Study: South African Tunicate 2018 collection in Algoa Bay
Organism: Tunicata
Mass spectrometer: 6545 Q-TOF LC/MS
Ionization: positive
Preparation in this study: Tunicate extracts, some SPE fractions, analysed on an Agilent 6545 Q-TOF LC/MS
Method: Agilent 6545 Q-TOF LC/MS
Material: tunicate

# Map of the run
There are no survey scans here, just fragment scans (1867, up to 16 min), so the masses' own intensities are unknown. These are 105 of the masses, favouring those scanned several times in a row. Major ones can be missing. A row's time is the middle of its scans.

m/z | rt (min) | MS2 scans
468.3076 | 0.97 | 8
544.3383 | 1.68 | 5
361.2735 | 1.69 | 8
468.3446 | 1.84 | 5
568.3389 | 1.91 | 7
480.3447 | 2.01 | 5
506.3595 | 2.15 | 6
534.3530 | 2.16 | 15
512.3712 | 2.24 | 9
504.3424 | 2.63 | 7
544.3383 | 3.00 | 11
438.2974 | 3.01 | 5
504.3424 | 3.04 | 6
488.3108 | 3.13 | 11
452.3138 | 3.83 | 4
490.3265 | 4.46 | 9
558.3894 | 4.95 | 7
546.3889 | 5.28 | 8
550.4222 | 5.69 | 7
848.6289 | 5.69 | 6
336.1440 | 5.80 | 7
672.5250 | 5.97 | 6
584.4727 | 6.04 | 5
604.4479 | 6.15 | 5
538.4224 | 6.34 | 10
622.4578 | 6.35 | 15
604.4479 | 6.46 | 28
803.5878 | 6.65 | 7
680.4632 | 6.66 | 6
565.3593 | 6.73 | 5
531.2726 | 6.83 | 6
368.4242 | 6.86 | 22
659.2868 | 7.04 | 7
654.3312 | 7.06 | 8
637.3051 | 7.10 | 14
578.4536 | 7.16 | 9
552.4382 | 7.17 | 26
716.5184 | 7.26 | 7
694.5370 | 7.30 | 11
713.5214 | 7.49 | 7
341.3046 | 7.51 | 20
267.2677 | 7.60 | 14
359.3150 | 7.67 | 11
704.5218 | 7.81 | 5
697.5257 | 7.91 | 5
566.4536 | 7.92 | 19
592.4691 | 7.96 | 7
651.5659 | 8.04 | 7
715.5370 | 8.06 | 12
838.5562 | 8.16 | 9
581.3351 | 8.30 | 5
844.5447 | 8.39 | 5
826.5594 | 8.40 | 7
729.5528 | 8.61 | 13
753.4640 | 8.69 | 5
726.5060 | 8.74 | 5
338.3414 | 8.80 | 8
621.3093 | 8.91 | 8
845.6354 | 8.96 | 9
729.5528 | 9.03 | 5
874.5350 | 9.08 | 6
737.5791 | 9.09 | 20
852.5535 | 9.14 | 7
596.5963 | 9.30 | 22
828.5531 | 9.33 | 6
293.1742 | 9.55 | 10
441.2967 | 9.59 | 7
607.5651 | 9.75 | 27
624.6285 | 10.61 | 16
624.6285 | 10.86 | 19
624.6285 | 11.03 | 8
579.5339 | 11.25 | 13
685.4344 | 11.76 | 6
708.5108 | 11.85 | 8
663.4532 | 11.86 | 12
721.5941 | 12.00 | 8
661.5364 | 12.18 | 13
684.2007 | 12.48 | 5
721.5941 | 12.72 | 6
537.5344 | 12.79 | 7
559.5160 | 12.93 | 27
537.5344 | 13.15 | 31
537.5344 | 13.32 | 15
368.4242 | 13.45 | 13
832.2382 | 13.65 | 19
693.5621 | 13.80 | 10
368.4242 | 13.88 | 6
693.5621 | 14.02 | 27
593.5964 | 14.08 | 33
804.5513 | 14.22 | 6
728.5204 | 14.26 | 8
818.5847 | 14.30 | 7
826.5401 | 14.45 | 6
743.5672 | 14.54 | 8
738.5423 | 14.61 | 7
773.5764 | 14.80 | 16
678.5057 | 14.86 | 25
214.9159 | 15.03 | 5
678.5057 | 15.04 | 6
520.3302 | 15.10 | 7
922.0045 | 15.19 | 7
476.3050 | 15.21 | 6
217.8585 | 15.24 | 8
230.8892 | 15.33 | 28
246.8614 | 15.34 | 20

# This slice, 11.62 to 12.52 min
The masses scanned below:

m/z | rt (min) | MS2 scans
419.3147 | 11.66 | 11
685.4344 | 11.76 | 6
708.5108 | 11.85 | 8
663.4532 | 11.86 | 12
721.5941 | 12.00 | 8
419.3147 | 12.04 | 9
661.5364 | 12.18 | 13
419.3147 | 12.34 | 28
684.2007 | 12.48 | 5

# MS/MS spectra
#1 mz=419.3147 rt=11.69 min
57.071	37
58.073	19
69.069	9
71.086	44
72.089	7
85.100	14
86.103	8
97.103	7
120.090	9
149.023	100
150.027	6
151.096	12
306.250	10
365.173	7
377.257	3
Candidate ion formulas, none certain: C26H43O4+, score 0.72. If C26H43O4+: fragment formulas: 151.096 C6H15O4+, 149.023 C8H5O3+, 85.100 C6H13+, 71.086 C5H11+, 69.069 C5H9+, 57.071 C4H9+. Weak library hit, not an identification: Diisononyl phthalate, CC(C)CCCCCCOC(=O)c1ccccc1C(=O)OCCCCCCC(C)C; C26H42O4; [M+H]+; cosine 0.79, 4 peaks.

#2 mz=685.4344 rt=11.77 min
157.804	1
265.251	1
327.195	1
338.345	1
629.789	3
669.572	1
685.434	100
The ion is C42H63NaO4P+. This ion alone may not settle the call.

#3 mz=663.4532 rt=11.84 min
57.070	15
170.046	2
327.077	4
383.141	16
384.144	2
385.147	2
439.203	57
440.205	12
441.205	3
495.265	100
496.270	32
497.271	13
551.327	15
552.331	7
Likely Tris(2,4-di-tert-butylphenyl)phosphate, CC(C)(C)c1ccc(OP(=O)(Oc2ccc(C(C)(C)C)cc2C(C)(C)C)Oc2ccc(C(C)(C)C)cc2C(C)(C)C)c(C(C)(C)C)c1 (C42H63O4P, [M+H]+). Estimated probability 0.82. Likely class: Organic phosphoric acids and derivatives.
Fragment ions:
551.327 C34H48O4P+
495.265 C30H40O4P+
439.203 C26H32O4P+
383.141 C22H24O4P+
327.077 C18H16O4P+
57.070 C4H9+ from *C(C)(C)C
Candidates for C42H63O4P [M+H]+, with the chance of each:
0.82 Tris(2,4-di-tert-butylphenyl)phosphate, CC(C)(C)c1ccc(OP(=O)(Oc2ccc(C(C)(C)C)cc2C(C)(C)C)Oc2ccc(C(C)(C)C)cc2C(C)(C)C)c(C(C)(C)C)c1
0.18 none of these

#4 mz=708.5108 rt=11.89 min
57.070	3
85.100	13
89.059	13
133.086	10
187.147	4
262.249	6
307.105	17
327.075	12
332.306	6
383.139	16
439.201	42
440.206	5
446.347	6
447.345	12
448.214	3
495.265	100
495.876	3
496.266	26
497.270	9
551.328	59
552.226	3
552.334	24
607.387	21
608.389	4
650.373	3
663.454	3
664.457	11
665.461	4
By mass alone: 89.059 C4H9O2+, 85.100 C6H13+.

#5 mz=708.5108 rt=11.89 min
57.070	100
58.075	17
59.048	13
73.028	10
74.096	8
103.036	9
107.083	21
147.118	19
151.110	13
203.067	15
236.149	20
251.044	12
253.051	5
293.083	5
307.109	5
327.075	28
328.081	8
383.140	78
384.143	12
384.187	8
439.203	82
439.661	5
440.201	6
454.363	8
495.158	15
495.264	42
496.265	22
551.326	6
By mass alone: 74.096 C4H12N+, 73.028 C3H5O2+, 59.048 C3H7O+, 57.070 C4H9+.

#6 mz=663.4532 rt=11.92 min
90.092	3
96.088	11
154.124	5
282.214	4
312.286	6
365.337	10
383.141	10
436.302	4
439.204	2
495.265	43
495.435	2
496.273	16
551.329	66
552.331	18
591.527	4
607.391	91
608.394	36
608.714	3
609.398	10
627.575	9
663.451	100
C42H64O4P+; most likely C42H63O4P as [M+H]+. No structure assigned. A better scan would help confirm this. Estimated probability 0.81.
Fragment ions:
663.451 precursor
607.391 C38H56O4P+ loss of C4H8
551.329 C34H48O4P+
496.273 C30H41O4P+•
495.265 C30H40O4P+
383.141 C22H24O4P+
Candidates for C42H63O4P [M+H]+, with the chance of each:
0.28 Tris(2,4-di-tert-butylphenyl)phosphate, CC(C)(C)c1ccc(OP(=O)(Oc2ccc(C(C)(C)C)cc2C(C)(C)C)Oc2ccc(C(C)(C)C)cc2C(C)(C)C)c(C(C)(C)C)c1
0.03 CC(C)(C)c1cc(OP(=O)(Oc2ccc(C(C)(C)C)cc2C(C)(C)C)Oc2ccc(C(C)(C)C)cc2C(C)(C)C)cc(C(C)(C)C)c1
0.69 none of these

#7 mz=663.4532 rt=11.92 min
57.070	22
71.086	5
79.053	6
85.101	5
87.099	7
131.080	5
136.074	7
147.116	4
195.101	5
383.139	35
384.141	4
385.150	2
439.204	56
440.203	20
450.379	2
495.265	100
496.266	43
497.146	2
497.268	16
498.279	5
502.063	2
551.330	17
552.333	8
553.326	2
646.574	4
By mass alone: 85.101 C6H13+, 57.070 C4H9+.

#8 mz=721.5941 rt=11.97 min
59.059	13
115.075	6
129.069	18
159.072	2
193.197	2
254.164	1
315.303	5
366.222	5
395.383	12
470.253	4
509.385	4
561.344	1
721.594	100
By mass alone: 129.069 C10H9+, 115.075 C6H11O2+.

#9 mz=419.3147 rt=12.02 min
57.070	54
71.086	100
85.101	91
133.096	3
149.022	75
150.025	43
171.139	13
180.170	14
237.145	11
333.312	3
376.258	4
C26H43O4+; most likely C26H42O4 as [M+H]+. No structure assigned. A better scan would help confirm this. Estimated probability 0.93.
Fragment ions:
85.101 C6H13+
71.086 C5H11+
57.070 C4H9+

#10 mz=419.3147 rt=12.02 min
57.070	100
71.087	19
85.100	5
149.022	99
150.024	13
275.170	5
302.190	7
The ion is C26H43O4+. A better scan would help confirm this. Some main peaks are unassigned, so the spectrum may be mixed.

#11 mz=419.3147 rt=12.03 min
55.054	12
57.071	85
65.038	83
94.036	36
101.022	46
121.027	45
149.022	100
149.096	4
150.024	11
The ion is C26H43O4+. A better scan would help confirm this.

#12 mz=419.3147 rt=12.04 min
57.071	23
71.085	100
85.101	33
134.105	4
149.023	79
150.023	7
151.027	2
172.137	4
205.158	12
Candidate ion formulas, none certain: C26H43O4+, score 0.86. If C26H43O4+: assigned ions: 205.158 C14H21O+, 149.023 C8H5O3+, 85.101 C6H13+, 71.085 C5H11+, 57.071 C4H9+. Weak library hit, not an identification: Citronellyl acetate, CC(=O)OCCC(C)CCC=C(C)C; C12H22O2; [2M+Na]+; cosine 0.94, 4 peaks.

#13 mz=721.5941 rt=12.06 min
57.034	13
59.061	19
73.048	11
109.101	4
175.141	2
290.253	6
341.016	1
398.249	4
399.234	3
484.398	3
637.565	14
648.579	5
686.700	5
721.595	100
By mass alone: 109.101 C8H13+, 59.061 C2H7N2+, 57.034 C3H5O+. Candidate ion formulas, none certain: C39H81N2O9+, score 0.23.

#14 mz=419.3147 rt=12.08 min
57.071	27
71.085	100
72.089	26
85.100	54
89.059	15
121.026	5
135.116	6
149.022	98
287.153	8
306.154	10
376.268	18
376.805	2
Candidate ion formulas, none certain: C26H43O4+, score 0.71. If right, neutral C26H42O4, [M+H]+. If C26H43O4+: assigned product ions: 149.022 C8H5O3+, 135.116 C10H15+, 85.100 C6H13+, 71.085 C5H11+.

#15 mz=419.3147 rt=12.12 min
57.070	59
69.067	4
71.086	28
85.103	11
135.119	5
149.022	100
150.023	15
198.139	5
Candidate ion formulas, none certain: C26H43O4+, score 0.67. If right, neutral C26H42O4, [M+H]+. If C26H43O4+: assigned product ions: 149.022 C8H5O3+, 71.086 C5H11+, 57.070 C4H9+. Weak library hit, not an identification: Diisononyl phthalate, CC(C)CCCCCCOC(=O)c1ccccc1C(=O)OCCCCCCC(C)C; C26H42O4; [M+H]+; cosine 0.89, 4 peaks.

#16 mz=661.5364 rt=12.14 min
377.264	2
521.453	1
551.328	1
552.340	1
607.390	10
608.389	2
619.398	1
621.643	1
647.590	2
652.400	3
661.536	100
Ion formula probably C39H74NaO6+. A better scan would help confirm this.

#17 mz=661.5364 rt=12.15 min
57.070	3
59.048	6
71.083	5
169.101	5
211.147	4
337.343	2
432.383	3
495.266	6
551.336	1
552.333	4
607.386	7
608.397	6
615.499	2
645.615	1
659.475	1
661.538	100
Ion formula probably C39H74NaO6+. A better scan would help confirm this.

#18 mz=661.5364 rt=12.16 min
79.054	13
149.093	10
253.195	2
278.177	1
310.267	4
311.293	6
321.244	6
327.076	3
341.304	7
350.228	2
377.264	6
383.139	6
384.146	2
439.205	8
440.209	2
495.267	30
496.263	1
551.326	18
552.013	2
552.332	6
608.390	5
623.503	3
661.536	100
Ion formula probably C39H74NaO6+. A better scan would help confirm this.

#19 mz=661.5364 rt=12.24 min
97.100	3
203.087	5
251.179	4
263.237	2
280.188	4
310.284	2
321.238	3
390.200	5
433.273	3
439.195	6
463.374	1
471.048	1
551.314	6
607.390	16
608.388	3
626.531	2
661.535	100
Ion formula probably C39H74NaO6+. A better scan would help confirm this.

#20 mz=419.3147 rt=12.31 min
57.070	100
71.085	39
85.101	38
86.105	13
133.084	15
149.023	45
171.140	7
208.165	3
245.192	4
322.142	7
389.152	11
Candidate ion formulas, none certain: C26H43O4+, score 0.69. If right, neutral C26H42O4, [M+H]+. If C26H43O4+: assigned product ions: 149.023 C8H5O3+, 85.101 C6H13+, 71.085 C5H11+, 57.070 C4H9+. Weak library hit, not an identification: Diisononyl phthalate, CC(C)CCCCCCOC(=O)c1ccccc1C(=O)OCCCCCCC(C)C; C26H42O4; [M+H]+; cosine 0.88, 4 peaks.

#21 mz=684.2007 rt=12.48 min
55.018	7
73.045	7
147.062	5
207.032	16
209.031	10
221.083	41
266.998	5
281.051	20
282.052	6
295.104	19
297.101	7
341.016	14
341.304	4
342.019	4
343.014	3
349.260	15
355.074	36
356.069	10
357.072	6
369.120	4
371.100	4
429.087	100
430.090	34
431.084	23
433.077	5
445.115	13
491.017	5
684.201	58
Likely siloxane background ion. Estimated probability 0.95.

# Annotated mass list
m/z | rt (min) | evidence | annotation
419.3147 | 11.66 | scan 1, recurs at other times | unlabelled (perhaps background, or a peak's tail)
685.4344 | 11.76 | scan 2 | probably C42H63NaO4P+
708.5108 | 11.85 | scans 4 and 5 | unlabelled
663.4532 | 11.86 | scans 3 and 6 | likely Tris(2,4-di-tert-butylphenyl)phosphate, C42H63O4P [M+H]+, usually a lab contaminant
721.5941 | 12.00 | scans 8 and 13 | unlabelled
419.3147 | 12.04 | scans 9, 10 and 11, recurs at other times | probably C26H42O4 [M+H]+ (perhaps background, or a peak's tail)
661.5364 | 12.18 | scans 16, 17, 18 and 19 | tentatively C39H74NaO6+
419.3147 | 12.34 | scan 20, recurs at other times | unlabelled (perhaps background, or a peak's tail)
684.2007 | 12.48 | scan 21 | probably a siloxane background ion